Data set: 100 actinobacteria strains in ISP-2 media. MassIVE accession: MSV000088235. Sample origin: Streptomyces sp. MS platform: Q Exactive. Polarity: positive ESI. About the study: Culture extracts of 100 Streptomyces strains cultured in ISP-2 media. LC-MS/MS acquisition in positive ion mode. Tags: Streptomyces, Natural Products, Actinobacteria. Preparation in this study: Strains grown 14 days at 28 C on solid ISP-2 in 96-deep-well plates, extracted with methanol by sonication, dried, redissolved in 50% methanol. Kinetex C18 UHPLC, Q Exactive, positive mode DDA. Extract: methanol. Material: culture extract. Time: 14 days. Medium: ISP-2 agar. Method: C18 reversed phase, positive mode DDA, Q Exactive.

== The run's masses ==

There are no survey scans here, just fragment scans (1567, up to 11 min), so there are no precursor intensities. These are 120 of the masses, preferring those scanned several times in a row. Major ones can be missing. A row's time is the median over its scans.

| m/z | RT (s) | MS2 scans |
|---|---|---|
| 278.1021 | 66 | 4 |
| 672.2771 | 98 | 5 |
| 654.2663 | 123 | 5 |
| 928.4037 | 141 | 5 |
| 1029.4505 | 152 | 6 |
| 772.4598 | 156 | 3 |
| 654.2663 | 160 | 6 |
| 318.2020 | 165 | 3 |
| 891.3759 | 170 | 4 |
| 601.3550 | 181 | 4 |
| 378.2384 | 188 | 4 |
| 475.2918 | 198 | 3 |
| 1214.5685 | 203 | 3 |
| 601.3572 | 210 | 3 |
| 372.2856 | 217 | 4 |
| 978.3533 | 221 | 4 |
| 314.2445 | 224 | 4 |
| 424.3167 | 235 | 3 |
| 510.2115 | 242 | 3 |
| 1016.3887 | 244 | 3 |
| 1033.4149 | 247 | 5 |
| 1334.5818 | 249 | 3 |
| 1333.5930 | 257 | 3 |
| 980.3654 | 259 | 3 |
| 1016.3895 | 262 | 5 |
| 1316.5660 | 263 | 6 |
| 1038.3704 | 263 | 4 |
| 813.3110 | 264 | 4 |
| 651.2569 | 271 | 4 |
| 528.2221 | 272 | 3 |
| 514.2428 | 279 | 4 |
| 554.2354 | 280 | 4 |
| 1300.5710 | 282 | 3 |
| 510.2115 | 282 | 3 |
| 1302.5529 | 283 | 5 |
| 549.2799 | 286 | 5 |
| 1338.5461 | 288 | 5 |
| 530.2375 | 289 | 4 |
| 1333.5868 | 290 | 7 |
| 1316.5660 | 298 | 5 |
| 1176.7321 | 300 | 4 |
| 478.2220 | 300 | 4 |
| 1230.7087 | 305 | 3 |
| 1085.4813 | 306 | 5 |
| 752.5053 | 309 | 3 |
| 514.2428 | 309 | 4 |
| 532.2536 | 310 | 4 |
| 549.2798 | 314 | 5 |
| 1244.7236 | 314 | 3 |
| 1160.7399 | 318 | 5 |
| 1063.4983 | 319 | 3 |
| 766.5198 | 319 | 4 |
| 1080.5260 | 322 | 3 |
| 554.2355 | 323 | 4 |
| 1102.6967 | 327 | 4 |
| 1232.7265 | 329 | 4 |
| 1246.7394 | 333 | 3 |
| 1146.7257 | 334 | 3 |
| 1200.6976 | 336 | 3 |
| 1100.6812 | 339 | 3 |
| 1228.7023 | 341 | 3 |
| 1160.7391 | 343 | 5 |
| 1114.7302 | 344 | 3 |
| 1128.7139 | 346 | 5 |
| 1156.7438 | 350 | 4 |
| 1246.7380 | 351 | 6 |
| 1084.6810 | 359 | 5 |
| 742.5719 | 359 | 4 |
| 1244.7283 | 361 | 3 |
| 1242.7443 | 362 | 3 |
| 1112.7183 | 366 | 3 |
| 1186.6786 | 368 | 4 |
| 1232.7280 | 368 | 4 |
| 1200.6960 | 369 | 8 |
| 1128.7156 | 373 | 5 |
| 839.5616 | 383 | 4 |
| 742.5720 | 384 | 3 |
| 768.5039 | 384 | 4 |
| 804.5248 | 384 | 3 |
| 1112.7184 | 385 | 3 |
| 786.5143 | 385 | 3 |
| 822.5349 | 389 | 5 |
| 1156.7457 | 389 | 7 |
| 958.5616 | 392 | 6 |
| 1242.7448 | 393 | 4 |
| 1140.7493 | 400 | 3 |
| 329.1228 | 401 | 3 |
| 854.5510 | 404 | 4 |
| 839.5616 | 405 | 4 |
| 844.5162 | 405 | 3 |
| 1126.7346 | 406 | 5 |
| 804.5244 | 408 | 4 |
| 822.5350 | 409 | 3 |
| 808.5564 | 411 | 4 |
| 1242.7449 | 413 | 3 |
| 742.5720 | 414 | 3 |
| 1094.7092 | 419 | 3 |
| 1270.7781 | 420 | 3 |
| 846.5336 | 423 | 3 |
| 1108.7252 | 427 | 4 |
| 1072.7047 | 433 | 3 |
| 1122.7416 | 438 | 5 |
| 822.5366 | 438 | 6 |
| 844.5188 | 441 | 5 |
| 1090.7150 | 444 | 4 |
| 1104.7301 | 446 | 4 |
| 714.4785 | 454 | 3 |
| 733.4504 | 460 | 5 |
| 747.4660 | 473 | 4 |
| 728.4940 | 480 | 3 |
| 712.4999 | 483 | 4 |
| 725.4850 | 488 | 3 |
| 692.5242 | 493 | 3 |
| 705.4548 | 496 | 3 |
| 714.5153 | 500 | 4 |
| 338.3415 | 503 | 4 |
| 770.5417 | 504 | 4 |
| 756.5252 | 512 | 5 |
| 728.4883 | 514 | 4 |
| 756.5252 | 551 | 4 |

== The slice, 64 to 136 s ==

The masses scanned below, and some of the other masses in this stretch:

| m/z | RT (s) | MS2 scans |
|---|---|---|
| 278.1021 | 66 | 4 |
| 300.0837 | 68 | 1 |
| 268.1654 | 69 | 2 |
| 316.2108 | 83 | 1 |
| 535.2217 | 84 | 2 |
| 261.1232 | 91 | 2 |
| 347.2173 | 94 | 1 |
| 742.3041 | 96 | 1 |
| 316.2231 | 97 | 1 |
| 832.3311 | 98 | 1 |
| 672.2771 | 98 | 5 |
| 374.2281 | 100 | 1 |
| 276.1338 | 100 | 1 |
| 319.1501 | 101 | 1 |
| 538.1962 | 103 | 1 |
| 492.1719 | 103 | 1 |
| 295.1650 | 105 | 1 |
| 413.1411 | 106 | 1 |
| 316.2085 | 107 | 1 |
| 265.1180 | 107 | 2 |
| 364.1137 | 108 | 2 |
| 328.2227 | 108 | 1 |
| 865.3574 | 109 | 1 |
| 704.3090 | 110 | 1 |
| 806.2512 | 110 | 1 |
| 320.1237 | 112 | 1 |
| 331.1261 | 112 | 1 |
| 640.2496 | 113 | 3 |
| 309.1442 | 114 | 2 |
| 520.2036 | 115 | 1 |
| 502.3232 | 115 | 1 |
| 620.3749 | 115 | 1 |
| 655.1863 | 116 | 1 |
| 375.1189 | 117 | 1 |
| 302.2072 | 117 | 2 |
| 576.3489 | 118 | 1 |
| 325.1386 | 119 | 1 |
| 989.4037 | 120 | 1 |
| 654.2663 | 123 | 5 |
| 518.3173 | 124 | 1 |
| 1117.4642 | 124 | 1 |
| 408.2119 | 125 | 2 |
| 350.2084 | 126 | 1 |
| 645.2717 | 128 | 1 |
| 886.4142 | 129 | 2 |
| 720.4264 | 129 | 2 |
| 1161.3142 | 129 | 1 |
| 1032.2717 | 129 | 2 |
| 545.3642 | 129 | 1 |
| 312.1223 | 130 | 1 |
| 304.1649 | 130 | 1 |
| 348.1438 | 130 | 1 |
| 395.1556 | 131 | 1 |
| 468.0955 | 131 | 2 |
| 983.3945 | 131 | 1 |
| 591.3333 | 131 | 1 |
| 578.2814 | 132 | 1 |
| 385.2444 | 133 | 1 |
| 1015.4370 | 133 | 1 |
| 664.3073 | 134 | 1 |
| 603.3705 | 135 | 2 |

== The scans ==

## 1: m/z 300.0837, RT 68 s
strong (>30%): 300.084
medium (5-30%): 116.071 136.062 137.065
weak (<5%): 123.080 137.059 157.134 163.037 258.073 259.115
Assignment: The ion is C14H15NNaO5+. Another ion of the same compound would help confirm this.

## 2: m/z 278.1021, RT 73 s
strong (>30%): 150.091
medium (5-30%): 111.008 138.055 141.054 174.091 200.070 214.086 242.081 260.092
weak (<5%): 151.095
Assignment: Ion C14H16NO5+, likely [M+H]+ of C14H15NO5; structure open. Confidence 0.92.
Peak assignments: 111.008 C5H3O3+ | 138.055 C7H8NO2+ | 141.054 C7H9O3+ | 150.091 C9H12NO+ | 174.091 C11H12NO+ | 200.070 C12H10NO2+ (loss of C2H6O3) | 214.086 C13H12NO2+ (loss of CH2O2 + H2O) | 242.081 C14H12NO3+ (loss of 2 H2O) | 260.092 C14H14NO4+ (loss of H2O)

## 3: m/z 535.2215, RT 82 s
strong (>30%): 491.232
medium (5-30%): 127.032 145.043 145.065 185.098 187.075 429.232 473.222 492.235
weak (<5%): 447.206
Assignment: Neutral losses: CO2 to 491.232. Formula candidates: C25H35N4O7S+, score 0.15.

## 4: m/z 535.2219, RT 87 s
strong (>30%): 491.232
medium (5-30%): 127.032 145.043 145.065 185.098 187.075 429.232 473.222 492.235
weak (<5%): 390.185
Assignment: Neutral losses: CO2 to 491.232. Formula candidates: C25H35N4O7S+, score 0.15.

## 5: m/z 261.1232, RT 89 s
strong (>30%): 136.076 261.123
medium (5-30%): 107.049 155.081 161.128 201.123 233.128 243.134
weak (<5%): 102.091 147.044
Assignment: Likely cyclo(tyrosyl-prolyl), O=C1NC(Cc2ccc(O)cc2)C(=O)N2CCCC12 or a close isomer (C14H16N2O3, [M+H]+). Confidence 0.81. Class: Carboxylic acids and derivatives.
Peak assignments: 102.091 C5H12NO+ | 107.049 C7H7O+ | 136.076 C8H10NO+ | 147.044 C9H7O2+ | 155.081 C7H11N2O2+ | 233.128 C13H17N2O2+ (loss of CO) | 261.123 C14H17N2O3+ precursor

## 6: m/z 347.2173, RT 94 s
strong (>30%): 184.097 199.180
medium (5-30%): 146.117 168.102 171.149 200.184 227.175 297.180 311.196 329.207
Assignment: Ion C16H31N2O6+, likely [M+H]+ of C16H30N2O6; structure open. Confidence 0.93.
Peak assignments: 146.117 C7H16NO2+ | 168.102 C9H14NO2+ | 171.149 C9H19N2O+ | 184.097 C9H14NO3+ | 199.180 C11H23N2O+ | 227.175 C12H23N2O2+ | 297.180 C15H25N2O4+ | 311.196 C16H27N2O4+ (loss of 2 H2O) | 329.207 C16H29N2O5+ (loss of H2O)

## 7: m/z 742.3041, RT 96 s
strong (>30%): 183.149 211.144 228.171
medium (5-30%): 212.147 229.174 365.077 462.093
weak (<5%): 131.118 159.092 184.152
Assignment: Unknown.

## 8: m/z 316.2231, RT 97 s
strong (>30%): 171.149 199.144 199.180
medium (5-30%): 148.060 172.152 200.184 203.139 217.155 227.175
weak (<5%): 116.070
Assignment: Ion C15H30N3O4+, likely [M+H]+ of C15H29N3O4; structure open. Confidence 0.96.
Peak assignments: 116.070 C5H10NO2+ | 148.060 C5H10NO4+ | 171.149 C9H19N2O+ | 199.144 C10H19N2O2+ | 199.180 C11H23N2O+ | 203.139 C9H19N2O3+ | 217.155 C10H21N2O3+ (loss of C5H9NO) | 227.175 C12H23N2O2+ (loss of C3H7NO2)

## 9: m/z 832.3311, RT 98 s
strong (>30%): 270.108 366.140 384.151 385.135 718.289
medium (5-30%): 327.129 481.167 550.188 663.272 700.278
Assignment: No annotation.

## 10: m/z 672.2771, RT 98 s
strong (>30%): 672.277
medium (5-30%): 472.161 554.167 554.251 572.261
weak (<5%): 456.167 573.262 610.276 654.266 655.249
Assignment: Neutral losses: NH3 to 655.249, H2O to 654.266.

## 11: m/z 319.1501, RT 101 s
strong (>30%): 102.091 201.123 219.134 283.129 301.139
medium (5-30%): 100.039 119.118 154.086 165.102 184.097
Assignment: Ion C13H23N2O7+, likely [M+H]+ of C13H22N2O7; structure open. Confidence 0.99.
Ranked candidates for C13H22N2O7 [M+H]+: 16% O=C(O)CCC(=O)NCCCCCN(O)C(=O)CCC(=O)O (in silico) | 84% other
Peak assignments: 100.039 C4H6NO2+ | 102.091 C5H12NO+ | 119.118 C5H15N2O+ | 154.086 C8H12NO2+ | 165.102 C9H13N2O+ | 184.097 C9H14NO3+ | 201.123 C9H17N2O3+ | 219.134 C9H19N2O4+ | 283.129 C13H19N2O5+ (loss of 2 H2O) | 301.139 C13H21N2O6+ (loss of H2O)

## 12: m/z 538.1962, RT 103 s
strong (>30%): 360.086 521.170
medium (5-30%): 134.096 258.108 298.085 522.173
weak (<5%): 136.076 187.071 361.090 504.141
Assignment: Neutral losses: NH3 to 521.170. Formula candidates: C31H28N3O6+, score 0.54. Under C31H28N3O6+: assigned product ions: 521.170 C31H25N2O6+, 360.086 C21H14NO5+, 298.085 C20H12NO2+, 258.108 C10H16N3O5+, 134.096 C9H12N+.

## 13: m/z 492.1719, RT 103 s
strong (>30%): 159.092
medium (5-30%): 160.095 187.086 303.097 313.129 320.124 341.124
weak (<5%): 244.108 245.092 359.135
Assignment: Best ion formula, uncertain: C21H26N5O9+. Confidence 0.82. Class: Polypeptides.
Peak assignments: 159.092 C10H11N2+ | 187.086 C11H11N2O+ | 244.108 C13H14N3O2+ | 303.097 C15H15N2O5+ | 313.129 C16H17N4O3+ | 320.124 C15H18N3O5+ | 341.124 C17H17N4O4+

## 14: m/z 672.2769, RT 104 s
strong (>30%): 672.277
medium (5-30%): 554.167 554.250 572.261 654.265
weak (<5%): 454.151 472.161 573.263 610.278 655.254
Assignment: Neutral losses: H2O to 654.265.

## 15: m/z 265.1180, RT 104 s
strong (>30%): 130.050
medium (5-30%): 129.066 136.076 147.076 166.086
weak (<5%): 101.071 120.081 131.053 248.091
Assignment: C13H16N2O4, seen as [M+H]+. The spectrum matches Phenylacetylglutamine, NC(=O)CCC(NC(=O)Cc1ccccc1)C(=O)O (MSI level 2). Compound class: Carboxylic acids and derivatives.
Peak assignments: 101.071 C4H9N2O+ | 129.066 C5H9N2O2+ | 130.050 C5H8NO3+ (piece *C(CCC(N)=O)C(=O)O) | 136.076 C8H10NO+ (piece *NC(=O)Cc1ccccc1) | 147.076 C5H11N2O3+ (piece *NC(CCC(N)=O)C(=O)O) | 248.091 C13H14NO4+ (loss of NH3)

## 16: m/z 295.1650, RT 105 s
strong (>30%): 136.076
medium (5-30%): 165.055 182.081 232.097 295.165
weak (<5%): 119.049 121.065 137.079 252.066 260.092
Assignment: Tentative: H-Tyr-Leu-OH (C15H22N2O4, [M+H]+), CC(C)CC(NC(=O)C(N)Cc1ccc(O)cc1)C(=O)O, or a close isomer. The spectrum does not separate it from H-Tyr-Ile-OH (CCC(C)C(NC(=O)C(N)Cc1ccc(O)cc1)C(=O)O).
Peak assignments: 119.049 C8H7O+ | 121.065 C8H9O+ | 136.076 C8H10NO+ | 295.165 C15H23N2O4+ precursor

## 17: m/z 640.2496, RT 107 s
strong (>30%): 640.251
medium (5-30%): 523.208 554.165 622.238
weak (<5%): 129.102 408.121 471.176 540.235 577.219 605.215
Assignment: Neutral losses: H2O to 622.238. Low-mass fragments fit 129.102 C6H13N2O+. Formula candidates: C33H42N3O6S2+, score 0.08.

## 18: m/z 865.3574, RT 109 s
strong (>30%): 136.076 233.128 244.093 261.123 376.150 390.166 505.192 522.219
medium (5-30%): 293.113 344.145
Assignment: Low-mass fragments fit 136.076 C8H10NO+.

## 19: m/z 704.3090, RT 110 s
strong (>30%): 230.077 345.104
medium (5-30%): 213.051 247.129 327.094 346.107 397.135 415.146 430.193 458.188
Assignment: Ion C28H46N7O14+, likely [M+H]+ of C28H45N7O14; structure open. Confidence 0.98.
Peak assignments: 213.051 C8H9N2O5+ | 230.077 C8H12N3O5+ | 247.129 C10H19N2O5+ | 327.094 C12H15N4O7+ | 345.104 C12H17N4O8+ | 397.135 C16H21N4O8+ | 415.146 C16H23N4O9+ | 430.193 C17H28N5O8+

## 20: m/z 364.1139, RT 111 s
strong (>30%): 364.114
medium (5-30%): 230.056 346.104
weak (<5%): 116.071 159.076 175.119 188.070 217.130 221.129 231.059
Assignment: [M+H]+ of C16H17N3O7, probably 7,8-Didemethyl-8-hydroxy-5-deazariboflavin, O=c1nc2n(CC(O)C(O)C(O)CO)c3cc(O)ccc3cc-2c(=O)[nH]1. Confidence 0.77.
Ranked candidates for C16H17N3O7 [M+H]+: 77% 7,8-Didemethyl-8-hydroxy-5-deazariboflavin, O=c1nc2n(CC(O)C(O)C(O)CO)c3cc(O)ccc3cc-2c(=O)[nH]1 | 23% other
Peak assignments: 116.071 C5H10NO2+ | 159.076 C6H11N2O3+ | 188.070 C11H10NO2+ | 230.056 C11H8N3O3+ (piece *n1c2nc(=O)[nH]c(=O)c-2cc2ccc(O)cc21) | 346.104 C16H16N3O6+ (loss of H2O) | 364.114 C16H18N3O7+ precursor

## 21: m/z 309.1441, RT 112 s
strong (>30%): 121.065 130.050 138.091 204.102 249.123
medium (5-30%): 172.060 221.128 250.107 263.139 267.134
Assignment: Ion C15H21N2O5+, likely [M+H]+ of C15H20N2O5; structure open. Confidence 0.99. Class: Carboxylic acids and derivatives.
Ranked candidates for C15H20N2O5 [M+H]+: 15% CC(=O)NC(CCC(=O)NCCc1ccc(O)cc1)C(=O)O (in silico) | 9% CC(=O)NC(CCC(=O)O)C(=O)NCCc1ccc(O)cc1 | 76% other
Peak assignments: 121.065 C8H9O+ | 130.050 C5H8NO3+ | 138.091 C8H12NO+ | 172.060 C7H10NO4+ | 204.102 C12H14NO2+ | 221.128 C12H17N2O2+ (loss of C3H4O3) | 249.123 C13H17N2O3+ (loss of C2H4O2) | 250.107 C13H16NO4+ (loss of C2H5NO) | 263.139 C14H19N2O3+ (loss of CH2O2) | 267.134 C13H19N2O4+ (loss of C2H2O)

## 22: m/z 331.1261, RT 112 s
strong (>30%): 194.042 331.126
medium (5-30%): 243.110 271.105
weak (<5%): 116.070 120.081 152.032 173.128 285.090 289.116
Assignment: Appears at about the same time as scan 21, and the two masses fit one molecule, C15H20N2O5, as [M+H]+ there and [M+Na]+ here. So this ion is probably C15H20N2NaO5+.
Ranked candidates for C15H20N2O5 [M+Na]+: 24% CC(=O)NC(CCC(=O)O)C(=O)NCCc1ccc(O)cc1 | 9% CC(=O)NC(CCC(=O)NCCc1ccc(O)cc1)C(=O)O (in silico) | 67% other
Peak assignments: 116.070 C5H10NO2+ | 120.081 C8H10N+ | 152.032 C5H7NNaO3+ | 173.128 C8H17N2O2+ | 194.042 C7H9NNaO4+ | 243.110 C12H16N2NaO2+ (loss of C3H4O3) | 271.105 C13H16N2NaO3+ (loss of C2H4O2) | 289.116 C13H18N2NaO4+ (loss of C2H2O) | 331.126 C15H20N2NaO5+ precursor

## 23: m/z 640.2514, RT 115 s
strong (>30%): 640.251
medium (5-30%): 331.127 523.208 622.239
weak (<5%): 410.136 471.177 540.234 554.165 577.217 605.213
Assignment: No annotation.

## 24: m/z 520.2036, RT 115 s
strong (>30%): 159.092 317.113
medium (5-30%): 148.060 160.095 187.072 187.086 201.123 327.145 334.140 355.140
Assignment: Ion C23H30N5O9+, likely [M+H]+ of C23H29N5O9; structure open. Confidence 0.77. Class: Polypeptides.
Peak assignments: 148.060 C5H10NO4+ | 159.092 C10H11N2+ | 187.072 C7H11N2O4+ | 187.086 C11H11N2O+ | 201.123 C9H17N2O3+ | 317.113 C16H17N2O5+ | 327.145 C17H19N4O3+ | 334.140 C16H20N3O5+ | 355.140 C18H19N4O4+

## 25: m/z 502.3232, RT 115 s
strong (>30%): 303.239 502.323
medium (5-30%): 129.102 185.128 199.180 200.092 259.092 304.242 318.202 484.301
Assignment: Ion C23H44N5O7+, likely [M+H]+ of C23H43N5O7; structure open. Confidence 0.93.
Peak assignments: 129.102 C6H13N2O+ | 185.128 C9H17N2O2+ | 199.180 C11H23N2O+ | 200.092 C9H14NO4+ | 259.092 C10H15N2O6+ | 303.239 C14H31N4O3+ | 318.202 C14H28N3O5+ | 502.323 C23H44N5O7+ precursor

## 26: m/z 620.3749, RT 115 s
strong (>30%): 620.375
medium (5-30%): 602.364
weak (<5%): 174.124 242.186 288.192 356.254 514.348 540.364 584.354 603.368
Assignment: Ion C29H54N3O11+, likely [M+H]+ of C29H53N3O11; structure open. Confidence 0.81.
Ranked candidates for C29H53N3O11 [M+H]+: 19% NC(N)=NCCCC(O)CC(O)CC=CC(O)CC(O)CC=CC(O)CC(O)CC(O)CC=CC(O)CC(O)CC(=O)O (in silico) | 81% other
Peak assignments: 174.124 C7H16N3O2+ | 242.186 C12H24N3O2+ | 288.192 C13H26N3O4+ | 356.254 C18H34N3O4+ | 514.348 C26H48N3O7+ | 540.364 C28H50N3O7+ (loss of CH4O4) | 584.354 C29H50N3O9+ (loss of 2 H2O) | 602.364 C29H52N3O10+ (loss of H2O) | 620.375 C29H54N3O11+ precursor

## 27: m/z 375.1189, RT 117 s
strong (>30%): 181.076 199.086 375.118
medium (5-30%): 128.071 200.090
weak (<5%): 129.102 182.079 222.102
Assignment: Ion C18H19N2O7+, likely [M+H]+ of C18H18N2O7; structure open. Confidence 0.96.
Ranked candidates for C18H18N2O7 [M+H]+: 12% O=C(O)C1OC(OCc2nccc3c2[nH]c2ccccc23)C(O)C(O)C1O (in silico) | 88% other
Peak assignments: 128.071 C6H10NO2+ | 181.076 C12H9N2+ | 199.086 C12H11N2O+ | 375.118 C18H19N2O7+ precursor

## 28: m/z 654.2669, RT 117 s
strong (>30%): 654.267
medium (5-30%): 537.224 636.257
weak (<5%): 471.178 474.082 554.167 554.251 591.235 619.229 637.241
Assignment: Neutral losses: NH3 to 637.241, H2O to 636.257, H2O + NH3 to 619.229.

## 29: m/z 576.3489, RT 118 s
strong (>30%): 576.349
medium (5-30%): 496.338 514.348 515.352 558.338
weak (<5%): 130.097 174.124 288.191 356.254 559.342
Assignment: Neutral losses: H2O to 558.338. Low-mass fragments fit 174.124 C7H16N3O2+, 130.097 C5H12N3O+.

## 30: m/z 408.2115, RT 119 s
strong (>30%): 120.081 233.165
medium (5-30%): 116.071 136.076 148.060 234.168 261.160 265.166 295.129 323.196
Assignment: Tentatively Phe-Leu-Glu, CC(C)CC(NC(=O)C(N)Cc1ccccc1)C(=O)NC(CCC(=O)O)C(=O)O or a related isomer (C20H29N3O6, [M+H]+). Confidence 0.52. Class: Polypeptides.
Ranked candidates for C20H29N3O6 [M+H]+: 29% Phe-Leu-Glu, CC(C)CC(NC(=O)C(N)Cc1ccccc1)C(=O)NC(CCC(=O)O)C(=O)O | 11% Phe-Ile-Glu, CCC(C)C(NC(=O)C(N)Cc1ccccc1)C(=O)NC(CCC(=O)O)C(=O)O | 3% Ile-Phe-Glu, CCC(C)C(N)C(=O)NC(Cc1ccccc1)C(=O)NC(CCC(=O)O)C(=O)O | 57% other
Peak assignments: 116.071 C5H10NO2+ | 120.081 C8H10N+ | 136.076 C8H10NO+ | 148.060 C5H10NO4+ | 233.165 C14H21N2O+ | 261.160 C15H21N2O2+ | 295.129 C14H19N2O5+ | 323.196 C17H27N2O4+ (loss of C3H3NO2)

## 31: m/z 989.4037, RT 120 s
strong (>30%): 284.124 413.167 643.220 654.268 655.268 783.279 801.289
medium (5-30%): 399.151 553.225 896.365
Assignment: No confident match or formula.

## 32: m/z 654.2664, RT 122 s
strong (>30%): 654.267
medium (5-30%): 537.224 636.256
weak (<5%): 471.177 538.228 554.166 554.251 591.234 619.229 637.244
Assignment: Neutral losses: H2O to 636.256, H2O + NH3 to 619.229.

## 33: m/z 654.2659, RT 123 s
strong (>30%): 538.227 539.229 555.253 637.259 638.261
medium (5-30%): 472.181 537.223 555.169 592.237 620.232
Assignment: No confident match or formula.

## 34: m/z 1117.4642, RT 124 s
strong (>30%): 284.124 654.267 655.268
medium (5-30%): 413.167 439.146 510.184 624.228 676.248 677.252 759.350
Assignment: Ion C48H66N14NaO16+, likely [2M+Na]+ of C24H33N7O8; structure open. Another ion of the same compound would help confirm this. Confidence 0.78.
Peak assignments: 284.124 C12H18N3O5+

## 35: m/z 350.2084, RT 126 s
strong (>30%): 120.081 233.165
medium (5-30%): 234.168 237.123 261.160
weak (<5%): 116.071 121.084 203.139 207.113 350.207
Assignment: Ion C18H28N3O4+, likely [M+H]+ of C18H27N3O4; structure open. Confidence 1.00. Class: Polypeptides.
Peak assignments: 116.071 C5H10NO2+ | 120.081 C8H10N+ | 203.139 C9H19N2O3+ | 233.165 C14H21N2O+ | 237.123 C12H17N2O3+ | 261.160 C15H21N2O2+ (loss of C3H7NO2) | 350.207 C18H28N3O4+ precursor

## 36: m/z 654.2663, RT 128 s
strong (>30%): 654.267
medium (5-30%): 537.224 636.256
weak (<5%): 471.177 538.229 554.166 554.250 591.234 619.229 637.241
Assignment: Neutral losses: NH3 to 637.241, H2O to 636.256, H2O + NH3 to 619.229. Formula candidates: C34H44N3O6S2+, score 0.17.

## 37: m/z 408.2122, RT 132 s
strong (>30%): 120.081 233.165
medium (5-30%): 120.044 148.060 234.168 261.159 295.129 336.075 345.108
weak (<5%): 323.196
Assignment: Tentatively Phe-Leu-Glu, CC(C)CC(NC(=O)C(N)Cc1ccccc1)C(=O)NC(CCC(=O)O)C(=O)O or a related isomer (C20H29N3O6, [M+H]+). Confidence 0.52.
Ranked candidates for C20H29N3O6 [M+H]+: 29% Phe-Leu-Glu, CC(C)CC(NC(=O)C(N)Cc1ccccc1)C(=O)NC(CCC(=O)O)C(=O)O | 11% Phe-Ile-Glu, CCC(C)C(NC(=O)C(N)Cc1ccccc1)C(=O)NC(CCC(=O)O)C(=O)O | 3% Ile-Phe-Glu, CCC(C)C(N)C(=O)NC(Cc1ccccc1)C(=O)NC(CCC(=O)O)C(=O)O | 57% other
Peak assignments: 120.044 C7H6NO+ | 120.081 C8H10N+ | 148.060 C5H10NO4+ | 233.165 C14H21N2O+ | 261.159 C15H21N2O2+ | 295.129 C14H19N2O5+ | 323.196 C17H27N2O4+ (loss of C3H3NO2)

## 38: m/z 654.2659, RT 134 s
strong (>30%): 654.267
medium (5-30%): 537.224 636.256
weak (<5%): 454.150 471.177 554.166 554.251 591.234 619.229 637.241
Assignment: Neutral losses: H2O to 636.256, H2O + NH3 to 619.229. Formula candidates: C34H44N3O6S2+, score 0.17.

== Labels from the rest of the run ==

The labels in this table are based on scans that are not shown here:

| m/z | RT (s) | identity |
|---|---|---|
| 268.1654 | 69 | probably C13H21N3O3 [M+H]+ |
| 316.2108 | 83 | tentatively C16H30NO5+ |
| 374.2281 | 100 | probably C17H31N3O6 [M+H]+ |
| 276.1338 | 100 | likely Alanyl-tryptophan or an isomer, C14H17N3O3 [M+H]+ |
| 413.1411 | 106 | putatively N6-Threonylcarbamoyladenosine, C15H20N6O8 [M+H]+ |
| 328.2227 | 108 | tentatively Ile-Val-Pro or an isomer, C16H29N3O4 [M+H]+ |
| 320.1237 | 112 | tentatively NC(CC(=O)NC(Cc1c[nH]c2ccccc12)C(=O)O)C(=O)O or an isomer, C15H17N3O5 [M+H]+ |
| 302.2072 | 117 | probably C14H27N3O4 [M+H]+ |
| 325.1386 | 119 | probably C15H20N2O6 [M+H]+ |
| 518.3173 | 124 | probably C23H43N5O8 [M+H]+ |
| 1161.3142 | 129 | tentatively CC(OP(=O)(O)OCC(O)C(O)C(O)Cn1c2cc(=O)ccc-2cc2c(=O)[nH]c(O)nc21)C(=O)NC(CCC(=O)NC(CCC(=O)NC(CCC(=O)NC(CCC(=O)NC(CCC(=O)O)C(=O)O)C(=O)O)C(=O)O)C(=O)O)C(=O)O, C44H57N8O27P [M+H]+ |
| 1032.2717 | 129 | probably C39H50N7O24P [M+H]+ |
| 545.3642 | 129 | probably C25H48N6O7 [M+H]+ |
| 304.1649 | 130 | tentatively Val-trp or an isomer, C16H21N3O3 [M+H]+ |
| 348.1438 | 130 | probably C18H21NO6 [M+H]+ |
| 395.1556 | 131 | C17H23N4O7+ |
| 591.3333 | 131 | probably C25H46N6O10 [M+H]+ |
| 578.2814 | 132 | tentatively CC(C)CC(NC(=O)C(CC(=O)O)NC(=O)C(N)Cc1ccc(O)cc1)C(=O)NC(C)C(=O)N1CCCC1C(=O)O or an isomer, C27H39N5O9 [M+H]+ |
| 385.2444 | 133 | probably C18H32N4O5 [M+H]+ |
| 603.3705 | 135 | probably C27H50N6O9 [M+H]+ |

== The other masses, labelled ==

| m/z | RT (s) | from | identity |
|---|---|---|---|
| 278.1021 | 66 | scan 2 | probably C14H15NO5 [M+H]+ |
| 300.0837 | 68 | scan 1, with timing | probably [M+Na]+ of the molecule that gives 278.1021 (C14H15NO5) |
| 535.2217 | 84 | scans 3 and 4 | unknown |
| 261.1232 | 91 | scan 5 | likely cyclo(tyrosyl-prolyl) or an isomer, C14H16N2O3 [M+H]+ |
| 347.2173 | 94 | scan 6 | probably C16H30N2O6 [M+H]+ |
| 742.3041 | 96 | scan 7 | unknown |
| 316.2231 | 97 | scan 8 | probably C15H29N3O4 [M+H]+ |
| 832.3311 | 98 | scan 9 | unknown |
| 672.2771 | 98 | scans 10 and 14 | unknown |
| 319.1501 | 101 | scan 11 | probably C13H22N2O7 [M+H]+ |
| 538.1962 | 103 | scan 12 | unknown |
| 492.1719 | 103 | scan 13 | tentatively C21H26N5O9+ |
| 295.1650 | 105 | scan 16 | tentatively H-Tyr-Leu-OH or an isomer, C15H22N2O4 [M+H]+ |
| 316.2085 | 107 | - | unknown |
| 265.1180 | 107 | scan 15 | putatively Phenylacetylglutamine, C13H16N2O4 [M+H]+ |
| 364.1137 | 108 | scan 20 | likely 7,8-Didemethyl-8-hydroxy-5-deazariboflavin, C16H17N3O7 [M+H]+ |
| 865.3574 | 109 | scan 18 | unknown |
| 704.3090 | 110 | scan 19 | probably C28H45N7O14 [M+H]+ |
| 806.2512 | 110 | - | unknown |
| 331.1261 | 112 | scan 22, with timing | probably [M+Na]+ of the molecule that gives 309.1442 (C15H20N2O5) |
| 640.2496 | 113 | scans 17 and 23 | unknown |
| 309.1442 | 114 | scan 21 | probably C15H20N2O5 [M+H]+ |
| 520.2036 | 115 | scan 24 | probably C23H29N5O9 [M+H]+ |
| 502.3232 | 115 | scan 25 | probably C23H43N5O7 [M+H]+ |
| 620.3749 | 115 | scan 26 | probably C29H53N3O11 [M+H]+ |
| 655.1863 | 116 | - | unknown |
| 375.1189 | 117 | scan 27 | probably C18H18N2O7 [M+H]+ |
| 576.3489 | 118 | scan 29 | unknown |
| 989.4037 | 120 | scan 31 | unknown |
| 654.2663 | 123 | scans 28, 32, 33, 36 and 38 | unknown |
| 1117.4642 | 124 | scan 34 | probably C24H33N7O8 [2M+Na]+ |
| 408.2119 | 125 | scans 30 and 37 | tentatively Phe-Leu-Glu or an isomer, C20H29N3O6 [M+H]+ |
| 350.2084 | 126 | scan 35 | probably C18H27N3O4 [M+H]+ |
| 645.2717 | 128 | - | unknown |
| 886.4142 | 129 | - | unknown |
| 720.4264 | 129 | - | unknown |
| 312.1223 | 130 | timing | probably [M+H-2H2O]+ of the molecule that gives 348.1438 (C18H21NO6) |
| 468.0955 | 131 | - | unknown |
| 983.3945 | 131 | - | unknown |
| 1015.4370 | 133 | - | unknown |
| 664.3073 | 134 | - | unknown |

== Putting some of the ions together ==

- At 66 s, 2 masses probably come from one molecule, C14H15NO5: 278.1021 [M+H]+ and 300.0837 [M+Na]+.
- At 114 s, 2 masses probably come from one molecule, C15H20N2O5: 309.1442 [M+H]+ and 331.1261 [M+Na]+.
- At 130 s, 2 masses probably come from one molecule, C18H21NO6: 348.1438 [M+H]+ and 312.1223 [M+H-2H2O]+.